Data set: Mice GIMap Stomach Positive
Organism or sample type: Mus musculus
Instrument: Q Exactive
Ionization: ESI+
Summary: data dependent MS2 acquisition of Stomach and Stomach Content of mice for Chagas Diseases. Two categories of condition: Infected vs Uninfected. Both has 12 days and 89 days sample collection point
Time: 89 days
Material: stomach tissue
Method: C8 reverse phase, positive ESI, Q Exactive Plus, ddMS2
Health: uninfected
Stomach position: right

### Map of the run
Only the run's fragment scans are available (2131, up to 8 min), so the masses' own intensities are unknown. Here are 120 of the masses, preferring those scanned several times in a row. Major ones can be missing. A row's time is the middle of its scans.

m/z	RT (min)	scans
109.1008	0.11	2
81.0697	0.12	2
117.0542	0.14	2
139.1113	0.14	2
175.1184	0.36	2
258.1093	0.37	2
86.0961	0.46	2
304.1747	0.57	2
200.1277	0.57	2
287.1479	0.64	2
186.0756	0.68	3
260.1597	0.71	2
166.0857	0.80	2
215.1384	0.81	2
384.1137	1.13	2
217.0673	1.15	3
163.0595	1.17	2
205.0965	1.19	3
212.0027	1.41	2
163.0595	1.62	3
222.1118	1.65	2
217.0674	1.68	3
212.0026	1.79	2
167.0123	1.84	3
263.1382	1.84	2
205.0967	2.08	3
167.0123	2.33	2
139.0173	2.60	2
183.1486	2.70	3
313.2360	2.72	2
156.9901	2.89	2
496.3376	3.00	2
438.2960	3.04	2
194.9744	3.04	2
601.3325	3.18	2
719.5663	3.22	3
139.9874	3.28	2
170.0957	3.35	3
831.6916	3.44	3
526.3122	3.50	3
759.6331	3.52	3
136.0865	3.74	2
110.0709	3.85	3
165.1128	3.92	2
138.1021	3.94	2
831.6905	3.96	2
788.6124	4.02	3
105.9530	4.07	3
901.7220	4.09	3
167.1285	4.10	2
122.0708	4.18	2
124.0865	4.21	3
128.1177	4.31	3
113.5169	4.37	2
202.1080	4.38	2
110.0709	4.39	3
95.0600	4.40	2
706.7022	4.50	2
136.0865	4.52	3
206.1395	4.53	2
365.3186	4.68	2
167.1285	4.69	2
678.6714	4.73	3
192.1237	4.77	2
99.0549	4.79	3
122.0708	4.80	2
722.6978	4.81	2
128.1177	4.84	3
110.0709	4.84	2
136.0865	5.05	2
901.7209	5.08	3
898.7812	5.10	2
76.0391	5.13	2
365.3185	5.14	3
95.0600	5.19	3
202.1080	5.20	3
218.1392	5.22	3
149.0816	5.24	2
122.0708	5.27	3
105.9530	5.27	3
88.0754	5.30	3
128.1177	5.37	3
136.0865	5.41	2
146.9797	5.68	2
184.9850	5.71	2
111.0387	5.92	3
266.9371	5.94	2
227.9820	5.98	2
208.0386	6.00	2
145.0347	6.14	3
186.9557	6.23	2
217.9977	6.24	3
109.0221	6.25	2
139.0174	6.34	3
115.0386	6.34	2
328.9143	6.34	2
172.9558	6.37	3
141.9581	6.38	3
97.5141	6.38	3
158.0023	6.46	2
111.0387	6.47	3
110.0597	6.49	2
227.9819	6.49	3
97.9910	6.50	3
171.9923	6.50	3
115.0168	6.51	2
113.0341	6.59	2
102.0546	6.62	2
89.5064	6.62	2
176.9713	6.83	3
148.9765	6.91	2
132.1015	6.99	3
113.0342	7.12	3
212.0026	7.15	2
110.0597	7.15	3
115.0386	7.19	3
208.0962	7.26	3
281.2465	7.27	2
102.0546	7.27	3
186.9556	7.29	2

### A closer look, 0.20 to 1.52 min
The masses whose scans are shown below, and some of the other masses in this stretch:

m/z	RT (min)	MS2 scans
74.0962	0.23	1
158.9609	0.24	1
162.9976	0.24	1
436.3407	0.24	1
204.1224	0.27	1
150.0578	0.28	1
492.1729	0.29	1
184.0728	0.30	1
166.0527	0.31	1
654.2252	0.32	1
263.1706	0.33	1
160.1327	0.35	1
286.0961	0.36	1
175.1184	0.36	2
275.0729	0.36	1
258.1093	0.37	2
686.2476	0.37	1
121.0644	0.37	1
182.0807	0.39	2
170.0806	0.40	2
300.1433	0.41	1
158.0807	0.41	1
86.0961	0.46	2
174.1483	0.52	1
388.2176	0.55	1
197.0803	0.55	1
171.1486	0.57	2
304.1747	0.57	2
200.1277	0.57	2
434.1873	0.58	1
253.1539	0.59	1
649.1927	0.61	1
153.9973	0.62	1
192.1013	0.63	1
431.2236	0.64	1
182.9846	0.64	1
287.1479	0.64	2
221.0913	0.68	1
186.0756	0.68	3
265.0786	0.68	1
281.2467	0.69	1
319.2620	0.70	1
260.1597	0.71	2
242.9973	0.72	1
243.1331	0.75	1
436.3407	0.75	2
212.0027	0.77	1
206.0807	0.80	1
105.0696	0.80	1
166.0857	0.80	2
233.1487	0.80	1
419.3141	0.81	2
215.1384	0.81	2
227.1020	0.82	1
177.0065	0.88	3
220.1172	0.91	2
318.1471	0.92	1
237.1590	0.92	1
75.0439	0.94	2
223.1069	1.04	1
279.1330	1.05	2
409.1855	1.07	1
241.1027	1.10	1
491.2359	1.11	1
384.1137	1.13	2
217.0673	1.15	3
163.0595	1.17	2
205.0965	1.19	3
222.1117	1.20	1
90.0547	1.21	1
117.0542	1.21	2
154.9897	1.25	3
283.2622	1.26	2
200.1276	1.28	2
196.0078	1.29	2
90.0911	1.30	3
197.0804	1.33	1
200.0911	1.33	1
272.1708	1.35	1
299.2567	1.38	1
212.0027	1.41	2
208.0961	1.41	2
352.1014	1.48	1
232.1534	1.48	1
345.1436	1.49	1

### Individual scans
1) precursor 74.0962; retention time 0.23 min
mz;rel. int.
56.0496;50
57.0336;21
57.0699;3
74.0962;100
Ion formula probably C4H12N+.

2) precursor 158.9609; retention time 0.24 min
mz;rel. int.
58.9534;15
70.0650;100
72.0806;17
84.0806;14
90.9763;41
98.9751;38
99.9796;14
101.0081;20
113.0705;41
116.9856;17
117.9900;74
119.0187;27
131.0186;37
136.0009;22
Reads as iron adduct ion (FeC3H5NO3+). This scan alone may not settle the call.

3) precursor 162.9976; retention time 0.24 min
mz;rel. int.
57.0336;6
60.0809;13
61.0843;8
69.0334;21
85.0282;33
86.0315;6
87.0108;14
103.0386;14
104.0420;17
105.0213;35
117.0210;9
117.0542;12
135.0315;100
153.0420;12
Likely inorganic or metal-containing ion. This scan alone may not settle the call.

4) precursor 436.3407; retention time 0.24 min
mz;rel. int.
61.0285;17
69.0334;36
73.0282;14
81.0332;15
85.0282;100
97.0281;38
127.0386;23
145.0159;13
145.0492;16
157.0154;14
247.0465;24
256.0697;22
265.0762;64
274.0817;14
Small ions: 145.0492 C6H9O4+, 127.0386 C6H7O3+, 97.0281 C5H5O2+, 85.0282 C4H5O2+, 81.0332 C5H5O+, 73.0282 C3H5O2+, 69.0334 C4H5O+, 61.0285 C2H5O2+.

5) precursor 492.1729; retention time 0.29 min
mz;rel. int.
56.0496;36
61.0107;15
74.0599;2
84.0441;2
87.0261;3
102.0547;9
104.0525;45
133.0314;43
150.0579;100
Small ions: 102.0547 C4H8NO2+, 56.0496 C3H6N+. Ranked ion formulas (unconfirmed): C17H34NO13S+ 0.14.

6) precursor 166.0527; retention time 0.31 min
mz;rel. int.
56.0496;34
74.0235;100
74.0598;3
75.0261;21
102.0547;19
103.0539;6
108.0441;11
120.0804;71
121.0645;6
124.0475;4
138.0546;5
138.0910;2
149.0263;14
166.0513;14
Likely Methionine sulfoxide, C[S+]([O-])CCC(N)C(=O)O (C5H11NO3S, [M+H]+). Class: Carboxylic acids and derivatives.
Peak formulas, by exact mass: m/z 56.0496 C3H6N+; m/z 74.0235 C2H4NO2+; m/z 102.0547 C4H8NO2+; m/z 149.0263 C5H9O3S+; m/z 166.0513 C5H12NO3S+ precursor
Possible structures for C5H11NO3S [M+H]+ (probability): Methionine sulfoxide, C[S+]([O-])CCC(N)C(=O)O (86%); none of these (14%)

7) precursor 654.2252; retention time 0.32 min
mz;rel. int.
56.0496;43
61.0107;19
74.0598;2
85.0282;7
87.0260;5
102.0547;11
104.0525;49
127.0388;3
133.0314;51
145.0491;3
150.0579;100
Small ions: 102.0547 C4H8NO2+, 85.0282 C4H5O2+, 56.0496 C3H6N+. Ranked ion formulas (unconfirmed): C36H36N3O7S+ 0.08.

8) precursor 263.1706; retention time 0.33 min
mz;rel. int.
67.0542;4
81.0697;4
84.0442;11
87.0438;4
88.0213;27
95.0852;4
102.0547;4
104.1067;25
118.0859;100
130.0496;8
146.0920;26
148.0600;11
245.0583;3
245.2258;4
Ion formula probably C10H23N4O4+. Another ion of the same compound would help confirm this.
Peak formulas, by exact mass: m/z 67.0542 C5H7+; m/z 81.0697 C6H9+; m/z 84.0442 C4H6NO+; m/z 95.0852 C7H11+; m/z 102.0547 C4H8NO2+; m/z 104.1067 C5H14NO+; m/z 118.0859 C5H12NO2+; m/z 130.0496 C5H8NO3+; m/z 146.0920 C5H12N3O2+; m/z 148.0600 C5H10NO4+

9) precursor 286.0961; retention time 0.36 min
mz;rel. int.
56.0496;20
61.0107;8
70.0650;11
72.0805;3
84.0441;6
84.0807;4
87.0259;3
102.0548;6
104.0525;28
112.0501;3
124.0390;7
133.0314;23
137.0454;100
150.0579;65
Ranked ion formulas (unconfirmed): C10H16N5O3S+ 0.75. Top candidate: [M+H]+ of C10H15N5O3S. Under C10H16N5O3S+: assigned product ions: 150.0579 C5H12NO2S+, 137.0454 C5H5N4O+, 133.0314 C5H9O2S+, 124.0390 C6H6NO2+, 104.0525 C4H10NS+, 102.0548 C4H8NO2+, 84.0441 C4H6NO+, 70.0650 C4H8N+, 61.0107 C2H5S+, 56.0496 C3H6N+.

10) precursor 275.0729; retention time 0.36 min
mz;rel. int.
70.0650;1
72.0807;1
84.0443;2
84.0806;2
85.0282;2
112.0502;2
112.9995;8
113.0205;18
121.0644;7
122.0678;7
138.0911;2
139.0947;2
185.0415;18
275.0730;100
C9H16NaO8+; most likely C9H16O8 as [M+Na]+. No structure assigned.
Peak formulas, by exact mass: m/z 85.0282 C4H5O2+; m/z 113.0205 C3H6NaO3+; m/z 121.0644 C8H9O+; m/z 185.0415 C6H10NaO5+; m/z 275.0730 C9H16NaO8+ precursor

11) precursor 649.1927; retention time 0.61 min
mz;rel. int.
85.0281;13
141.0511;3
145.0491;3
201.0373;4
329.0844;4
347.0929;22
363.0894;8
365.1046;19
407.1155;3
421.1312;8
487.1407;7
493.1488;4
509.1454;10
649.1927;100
Tentatively COc1cc(OC2OC(COC3OC(COC4OC(CO)C(O)C(O)C4O)C(O)C(O)C3O)C(O)C(O)C2O)ccc1O or a related isomer (C25H38O18, [M+Na]+).
Peak formulas, by exact mass: m/z 85.0281 C4H5O2+; m/z 141.0511 C5H10NaO3+; m/z 145.0491 C6H9O4+; m/z 201.0373 C6H10NaO6+; m/z 329.0844 C12H18NaO9+; m/z 347.0929 C12H20NaO10+; m/z 363.0894 C12H20NaO11+; m/z 365.1046 C12H22NaO11+; m/z 407.1155 C14H24NaO12+; m/z 487.1407 C19H28NaO13+; m/z 509.1454 C18H30NaO15+; m/z 649.1927 C25H38NaO18+ precursor

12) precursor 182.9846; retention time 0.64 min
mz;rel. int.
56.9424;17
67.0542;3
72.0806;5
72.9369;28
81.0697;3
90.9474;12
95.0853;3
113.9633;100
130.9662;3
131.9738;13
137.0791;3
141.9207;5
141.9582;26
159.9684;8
Likely inorganic or metal-containing ion.

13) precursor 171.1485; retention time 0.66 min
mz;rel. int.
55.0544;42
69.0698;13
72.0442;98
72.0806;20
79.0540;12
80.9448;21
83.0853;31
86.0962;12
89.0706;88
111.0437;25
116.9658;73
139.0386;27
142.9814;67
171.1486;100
C9H19N2O+; most likely C9H18N2O as [M+H]+. No structure assigned.
Peak formulas, by exact mass: m/z 55.0544 C4H7+; m/z 69.0698 C5H9+; m/z 72.0442 C3H6NO+; m/z 72.0806 C4H10N+; m/z 79.0540 C6H7+; m/z 83.0853 C6H11+; m/z 86.0962 C5H12N+; m/z 89.0706 C3H9N2O+; m/z 171.1486 C9H19N2O+ precursor
Possible structures for C9H18N2O [M+H]+ (probability): 3-Cyclohexyl-1,1-dimethylurea, CN(C)C(=O)NC1CCCCC1 (16%); none of these (84%)

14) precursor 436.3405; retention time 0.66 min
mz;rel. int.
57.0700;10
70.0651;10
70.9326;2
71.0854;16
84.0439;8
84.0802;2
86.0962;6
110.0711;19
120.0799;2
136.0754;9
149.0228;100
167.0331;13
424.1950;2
C26H46NO4+; most likely C26H42O4 as [M+NH4]+. No structure assigned. Class: Benzene and substituted derivatives.
Peak formulas, by exact mass: m/z 57.0700 C4H9+; m/z 71.0854 C5H11+; m/z 149.0228 C8H5O3+; m/z 167.0331 C8H7O4+
Possible structures for C26H42O4 [M+NH4]+ (probability): Dinonyl phthalate, CCCCCCCCCOC(=O)c1ccccc1C(=O)OCCCCCCCCC (11%); Octyl decyl phthalate, CCCCCCCCCCOC(=O)c1ccccc1C(=O)OCCCCCCCC (5%); 1-O-heptyl 2-O-undecyl benzene-1,2-dicarboxylate, CCCCCCCCCCCOC(=O)c1ccccc1C(=O)OCCCCCCC (4%); bis(2-ethylheptyl) benzene-1,2-dicarboxylate, CCCCCC(CC)COC(=O)c1ccccc1C(=O)OCC(CC)CCCCC (3%); none of these (77%)

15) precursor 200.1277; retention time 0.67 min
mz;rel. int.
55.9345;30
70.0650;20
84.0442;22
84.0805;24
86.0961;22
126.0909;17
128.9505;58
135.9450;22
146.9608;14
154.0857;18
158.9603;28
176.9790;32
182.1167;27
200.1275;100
The ion is C10H18NO3+. This scan alone may not settle the call.
Peak formulas, by exact mass: m/z 70.0650 C4H8N+; m/z 84.0442 C4H6NO+; m/z 84.0805 C5H10N+; m/z 86.0961 C5H12N+; m/z 126.0909 C7H12NO+; m/z 154.0857 C8H12NO2+; m/z 182.1167 C10H16NO2+; m/z 200.1275 C10H18NO3+ precursor

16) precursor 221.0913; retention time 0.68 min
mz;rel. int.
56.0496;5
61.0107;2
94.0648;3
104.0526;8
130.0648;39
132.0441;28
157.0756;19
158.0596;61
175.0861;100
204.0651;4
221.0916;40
Tentatively Oxindolylalanine, NC(CC1C(=O)Nc2ccccc21)C(=O)O (C11H12N2O3, [M+H]+).
Peak formulas, by exact mass: m/z 56.0496 C3H6N+; m/z 130.0648 C9H8N+; m/z 132.0441 C8H6NO+; m/z 157.0756 C10H9N2+; m/z 158.0596 C10H8NO+; m/z 175.0861 C10H11N2O+; m/z 204.0651 C11H10NO3+; m/z 221.0916 C11H13N2O3+ precursor
Possible structures for C11H12N2O3 [M+H]+ (probability): Oxindolylalanine, NC(CC1C(=O)Nc2ccccc21)C(=O)O (64%); O=C(O)C1CC2c3ccccc3NOC2N1 (4%); 2-(3-amino-2-oxo-3,4-dihydro-1H-quinolin-4-yl)acetic acid, NC1C(=O)Nc2ccccc2C1CC(=O)O (4%); O=C(O)C1CC2(O)c3ccccc3NC2N1 (3%); none of these (25%)

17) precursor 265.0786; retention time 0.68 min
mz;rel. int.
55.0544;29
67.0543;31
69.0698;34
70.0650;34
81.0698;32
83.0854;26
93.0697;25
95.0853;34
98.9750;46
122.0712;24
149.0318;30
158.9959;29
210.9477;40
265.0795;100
Ion formula probably C10H14N2NaO5+. This spectrum alone may not be enough to confirm it.
Peak formulas, by exact mass: m/z 55.0544 C4H7+; m/z 67.0543 C5H7+; m/z 69.0698 C5H9+; m/z 70.0650 C4H8N+; m/z 81.0698 C6H9+; m/z 83.0854 C6H11+; m/z 93.0697 C7H9+; m/z 95.0853 C7H11+; m/z 149.0318 C5H6N2NaO2+; m/z 265.0795 C10H14N2NaO5+ precursor
Possible structures for C10H14N2O5 [M+Na]+ (probability): Thymidine, Cc1cn(C2CC(O)C(CO)O2)c(=O)[nH]c1=O (20%); Cc1cn(C2OCC(O)C2CO)c(=O)nc1O (5%); none of these (75%)

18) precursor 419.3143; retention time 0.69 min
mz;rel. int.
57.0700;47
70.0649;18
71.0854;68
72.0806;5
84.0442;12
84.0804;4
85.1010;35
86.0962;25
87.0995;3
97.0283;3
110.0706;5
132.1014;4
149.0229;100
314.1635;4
Small ions: 86.0962 C5H12N+, 85.1010 C6H13+, 84.0442 C4H6NO+, 71.0854 C5H11+, 70.0649 C4H8N+, 57.0700 C4H9+.

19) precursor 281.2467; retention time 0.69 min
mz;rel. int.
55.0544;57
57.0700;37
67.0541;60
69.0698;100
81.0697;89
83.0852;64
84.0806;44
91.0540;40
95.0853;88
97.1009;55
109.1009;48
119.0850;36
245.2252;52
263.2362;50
Losses from the precursor: H2O to 263.2362, 2 H2O to 245.2252. Small ions: 109.1009 C8H13+, 97.1009 C7H13+, 95.0853 C7H11+, 83.0852 C6H11+, 81.0697 C6H9+, 69.0698 C5H9+, 67.0541 C5H7+, 57.0700 C4H9+, 55.0544 C4H7+.

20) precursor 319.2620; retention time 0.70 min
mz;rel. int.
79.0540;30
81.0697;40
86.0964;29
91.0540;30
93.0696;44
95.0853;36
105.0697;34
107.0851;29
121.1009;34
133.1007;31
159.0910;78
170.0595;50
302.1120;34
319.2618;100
Small ions: 133.1007 C10H13+, 121.1009 C9H13+, 107.0851 C8H11+, 105.0697 C8H9+, 95.0853 C7H11+, 93.0696 C7H9+, 91.0540 C7H7+, 86.0964 C5H12N+, 81.0697 C6H9+, 79.0540 C6H7+.

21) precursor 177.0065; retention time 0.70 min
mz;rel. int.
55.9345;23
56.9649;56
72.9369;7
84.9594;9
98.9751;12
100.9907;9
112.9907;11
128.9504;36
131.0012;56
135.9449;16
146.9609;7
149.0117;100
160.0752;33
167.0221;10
Likely inorganic or metal-containing ion.

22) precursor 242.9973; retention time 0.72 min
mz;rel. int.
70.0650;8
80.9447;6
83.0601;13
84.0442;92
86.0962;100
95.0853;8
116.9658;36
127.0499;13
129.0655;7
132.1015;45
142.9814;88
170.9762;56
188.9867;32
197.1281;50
Unassigned.

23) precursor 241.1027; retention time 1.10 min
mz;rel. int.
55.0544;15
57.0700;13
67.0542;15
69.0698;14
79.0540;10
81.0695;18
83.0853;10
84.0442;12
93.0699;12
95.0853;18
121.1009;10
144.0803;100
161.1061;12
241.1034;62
Ion formula probably C10H18NaO5+. This scan alone may not settle the call.
Peak formulas, by exact mass: m/z 55.0544 C4H7+; m/z 57.0700 C4H9+; m/z 67.0542 C5H7+; m/z 69.0698 C5H9+; m/z 79.0540 C6H7+; m/z 81.0695 C6H9+; m/z 83.0853 C6H11+; m/z 93.0699 C7H9+; m/z 95.0853 C7H11+; m/z 121.1009 C9H13+; m/z 241.1034 C10H18NaO5+ precursor

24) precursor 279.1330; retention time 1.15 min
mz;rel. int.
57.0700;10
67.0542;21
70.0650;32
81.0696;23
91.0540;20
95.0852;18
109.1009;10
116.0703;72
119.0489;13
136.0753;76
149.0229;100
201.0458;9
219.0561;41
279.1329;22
Tentatively tyrosyl-proline, NC(Cc1ccc(O)cc1)C(=O)N1CCCC1C(=O)O or a related isomer (C14H18N2O4, [M+H]+). Class: Carboxylic acids and derivatives.
Peak formulas, by exact mass: m/z 57.0700 C4H9+; m/z 67.0542 C5H7+; m/z 70.0650 C4H8N+; m/z 81.0696 C6H9+; m/z 91.0540 C7H7+; m/z 95.0852 C7H11+; m/z 109.1009 C8H13+; m/z 116.0703 C5H10NO2+; m/z 119.0489 C8H7O+; m/z 136.0753 C8H10NO+; m/z 149.0229 C8H5O3+; m/z 279.1329 C14H19N2O4+ precursor

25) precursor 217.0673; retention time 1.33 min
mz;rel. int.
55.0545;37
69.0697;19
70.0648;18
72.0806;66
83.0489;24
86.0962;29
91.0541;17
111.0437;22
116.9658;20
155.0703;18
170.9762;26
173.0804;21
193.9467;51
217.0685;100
Small ions: 91.0541 C7H7+, 70.0648 C4H8N+, 55.0545 C4H7+.

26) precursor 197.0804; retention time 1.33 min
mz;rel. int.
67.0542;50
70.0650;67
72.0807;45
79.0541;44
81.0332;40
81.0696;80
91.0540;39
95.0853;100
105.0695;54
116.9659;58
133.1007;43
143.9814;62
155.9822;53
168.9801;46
Small ions: 105.0695 C8H9+, 95.0853 C7H11+, 91.0540 C7H7+, 81.0696 C6H9+, 81.0332 C5H5O+, 79.0541 C6H7+, 67.0542 C5H7+.

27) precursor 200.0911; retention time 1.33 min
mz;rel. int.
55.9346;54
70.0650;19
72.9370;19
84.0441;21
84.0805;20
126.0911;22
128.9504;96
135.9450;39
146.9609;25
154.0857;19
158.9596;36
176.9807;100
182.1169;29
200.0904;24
The ion is C9H14NO4+. This scan alone may not settle the call. Some main peaks are unassigned, so the spectrum may be mixed.

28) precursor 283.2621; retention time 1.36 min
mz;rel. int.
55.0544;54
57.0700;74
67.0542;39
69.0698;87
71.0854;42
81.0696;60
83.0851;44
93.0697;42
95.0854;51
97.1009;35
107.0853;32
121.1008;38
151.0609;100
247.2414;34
Losses from the precursor: 2 H2O to 247.2414. Small ions: 97.1009 C7H13+, 95.0854 C7H11+, 83.0851 C6H11+, 81.0696 C6H9+, 71.0854 C5H11+, 69.0698 C5H9+, 67.0542 C5H7+, 57.0700 C4H9+, 55.0544 C4H7+.

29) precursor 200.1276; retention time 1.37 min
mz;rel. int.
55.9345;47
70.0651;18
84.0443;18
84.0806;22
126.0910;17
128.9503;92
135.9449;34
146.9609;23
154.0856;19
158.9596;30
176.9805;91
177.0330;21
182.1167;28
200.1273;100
The ion is C10H18NO3+. This scan alone may not settle the call.

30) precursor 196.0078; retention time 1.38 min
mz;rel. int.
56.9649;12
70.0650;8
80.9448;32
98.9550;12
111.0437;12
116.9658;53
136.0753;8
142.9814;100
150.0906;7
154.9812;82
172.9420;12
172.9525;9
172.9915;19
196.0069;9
Likely metal adduct ion.

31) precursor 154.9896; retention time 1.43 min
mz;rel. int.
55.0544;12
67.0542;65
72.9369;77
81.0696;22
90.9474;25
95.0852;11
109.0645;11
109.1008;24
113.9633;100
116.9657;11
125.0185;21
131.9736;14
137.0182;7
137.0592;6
Reads as iron adduct ion (FeC4H7N2O+).

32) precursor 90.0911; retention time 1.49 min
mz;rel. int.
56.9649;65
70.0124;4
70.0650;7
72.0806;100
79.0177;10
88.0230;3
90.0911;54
Tentatively Dimethylethanolamine, CN(C)CCO or a related isomer (C4H11NO, [M+H]+).
Peak formulas, by exact mass: m/z 72.0806 C4H10N+; m/z 90.0911 C4H12NO+ precursor
Possible structures for C4H11NO [M+H]+ (probability): Dimethylethanolamine, CN(C)CCO (49%); none of these (51%)

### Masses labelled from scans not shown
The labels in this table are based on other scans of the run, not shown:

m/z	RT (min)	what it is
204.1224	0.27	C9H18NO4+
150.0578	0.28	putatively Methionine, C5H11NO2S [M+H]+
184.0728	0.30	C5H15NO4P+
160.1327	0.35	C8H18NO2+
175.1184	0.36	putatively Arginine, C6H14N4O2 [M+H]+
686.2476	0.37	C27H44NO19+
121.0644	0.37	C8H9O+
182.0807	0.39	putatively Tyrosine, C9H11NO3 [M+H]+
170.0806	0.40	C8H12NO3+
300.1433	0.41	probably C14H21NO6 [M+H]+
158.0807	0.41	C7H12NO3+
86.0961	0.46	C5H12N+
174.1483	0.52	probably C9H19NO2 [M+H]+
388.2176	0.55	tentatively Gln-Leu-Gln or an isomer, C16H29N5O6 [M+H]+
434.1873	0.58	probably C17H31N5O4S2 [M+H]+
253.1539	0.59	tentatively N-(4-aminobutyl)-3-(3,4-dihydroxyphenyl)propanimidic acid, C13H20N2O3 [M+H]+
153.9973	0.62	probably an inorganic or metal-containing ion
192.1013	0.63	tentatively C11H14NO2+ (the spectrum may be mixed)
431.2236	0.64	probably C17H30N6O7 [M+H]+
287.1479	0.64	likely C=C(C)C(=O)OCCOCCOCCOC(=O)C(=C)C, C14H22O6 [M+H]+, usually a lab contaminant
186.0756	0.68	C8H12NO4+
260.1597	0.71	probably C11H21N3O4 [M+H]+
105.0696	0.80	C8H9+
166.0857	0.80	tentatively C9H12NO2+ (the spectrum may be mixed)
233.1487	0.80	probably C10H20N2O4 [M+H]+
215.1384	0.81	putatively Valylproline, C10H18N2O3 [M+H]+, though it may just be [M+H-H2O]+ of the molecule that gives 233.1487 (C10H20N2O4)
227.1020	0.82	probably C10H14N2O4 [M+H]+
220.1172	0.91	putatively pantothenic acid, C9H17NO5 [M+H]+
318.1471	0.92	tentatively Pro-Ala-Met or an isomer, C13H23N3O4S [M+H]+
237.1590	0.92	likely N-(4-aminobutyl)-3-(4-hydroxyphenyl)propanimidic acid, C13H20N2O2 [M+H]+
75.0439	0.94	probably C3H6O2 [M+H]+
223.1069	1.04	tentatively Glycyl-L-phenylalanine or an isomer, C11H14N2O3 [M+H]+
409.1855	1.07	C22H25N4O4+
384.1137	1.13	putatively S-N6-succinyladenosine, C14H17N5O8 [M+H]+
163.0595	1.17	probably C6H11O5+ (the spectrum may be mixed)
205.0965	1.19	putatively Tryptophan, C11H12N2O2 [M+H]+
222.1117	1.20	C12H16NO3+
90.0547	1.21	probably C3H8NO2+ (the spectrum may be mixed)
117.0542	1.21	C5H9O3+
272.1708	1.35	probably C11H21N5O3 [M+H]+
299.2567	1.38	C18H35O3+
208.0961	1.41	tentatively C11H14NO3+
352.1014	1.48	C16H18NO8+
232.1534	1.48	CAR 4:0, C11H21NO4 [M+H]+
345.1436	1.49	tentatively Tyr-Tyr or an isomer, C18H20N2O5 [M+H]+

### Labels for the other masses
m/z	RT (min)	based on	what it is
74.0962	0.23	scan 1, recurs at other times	tentatively C4H12N+ (perhaps background, or a peak's tail)
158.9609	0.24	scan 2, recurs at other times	probably an iron adduct ion (perhaps background, or a peak's tail)
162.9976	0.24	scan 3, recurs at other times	probably an inorganic or metal-containing ion (perhaps background, or a peak's tail)
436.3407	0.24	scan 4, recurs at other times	unlabelled (perhaps background, or a peak's tail)
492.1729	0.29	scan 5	unlabelled
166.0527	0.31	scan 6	likely Methionine sulfoxide, C5H11NO3S [M+H]+
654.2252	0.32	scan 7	unlabelled
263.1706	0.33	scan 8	tentatively C10H23N4O4+
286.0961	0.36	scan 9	unlabelled
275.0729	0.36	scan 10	probably C9H16O8 [M+Na]+
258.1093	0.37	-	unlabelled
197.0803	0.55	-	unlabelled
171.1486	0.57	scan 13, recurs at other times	probably C9H18N2O [M+H]+ (perhaps background, or a peak's tail)
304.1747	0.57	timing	probably [M+NH4]+ of the molecule that gives 287.1479 (likely C=C(C)C(=O)OCCOCCOCCOC(=O)C(=C)C), usually a lab contaminant
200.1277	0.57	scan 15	probably C10H18NO3+
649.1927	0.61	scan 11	tentatively COc1cc(OC2OC(COC3OC(COC4OC(CO)C(O)C(O)C4O)C(O)C(O)C3O)C(O)C(O)C2O)ccc1O or an isomer, C25H38O18 [M+Na]+
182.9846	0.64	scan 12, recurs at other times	probably an inorganic or metal-containing ion (perhaps background, or a peak's tail)
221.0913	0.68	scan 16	tentatively Oxindolylalanine, C11H12N2O3 [M+H]+
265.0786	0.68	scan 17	tentatively C10H14N2NaO5+
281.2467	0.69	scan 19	unlabelled
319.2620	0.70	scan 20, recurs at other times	unlabelled (perhaps background, or a peak's tail)
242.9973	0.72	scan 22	unlabelled
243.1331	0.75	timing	probably [M+H-NH3]+ of the molecule that gives 260.1597 (C11H21N3O4)
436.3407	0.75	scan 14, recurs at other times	probably C26H42O4 [M+NH4]+ (perhaps background, or a peak's tail)
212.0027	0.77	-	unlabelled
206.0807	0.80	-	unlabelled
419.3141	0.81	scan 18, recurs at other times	unlabelled (perhaps background, or a peak's tail)
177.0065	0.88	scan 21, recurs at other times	probably an inorganic or metal-containing ion (perhaps background, or a peak's tail)
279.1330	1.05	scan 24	tentatively tyrosyl-proline or an isomer, C14H18N2O4 [M+H]+
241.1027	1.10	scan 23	tentatively C10H18NaO5+
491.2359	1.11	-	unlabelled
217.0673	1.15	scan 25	unlabelled
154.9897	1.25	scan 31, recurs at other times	probably an iron adduct ion (perhaps background, or a peak's tail)
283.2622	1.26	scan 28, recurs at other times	unlabelled (perhaps background, or a peak's tail)
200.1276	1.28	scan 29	probably C10H18NO3+
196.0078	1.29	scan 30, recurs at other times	probably a metal adduct ion (perhaps background, or a peak's tail)
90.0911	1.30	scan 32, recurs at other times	tentatively Dimethylethanolamine or an isomer, C4H11NO [M+H]+ (perhaps background, or a peak's tail)
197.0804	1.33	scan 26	unlabelled
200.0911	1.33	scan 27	probably C9H14NO4+ (the spectrum may be mixed)
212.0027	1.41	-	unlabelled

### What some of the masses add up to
- At 0.64 min, 2 masses probably come from one molecule, likely C=C(C)C(=O)OCCOCCOCCOC(=O)C(=C)C (C14H22O6), usually a lab contaminant: 287.1479 [M+H]+ and 304.1747 [M+NH4]+.
- At 0.71 min, 2 masses probably come from one molecule, C11H21N3O4: 260.1597 [M+H]+ and 243.1331 [M+H-NH3]+.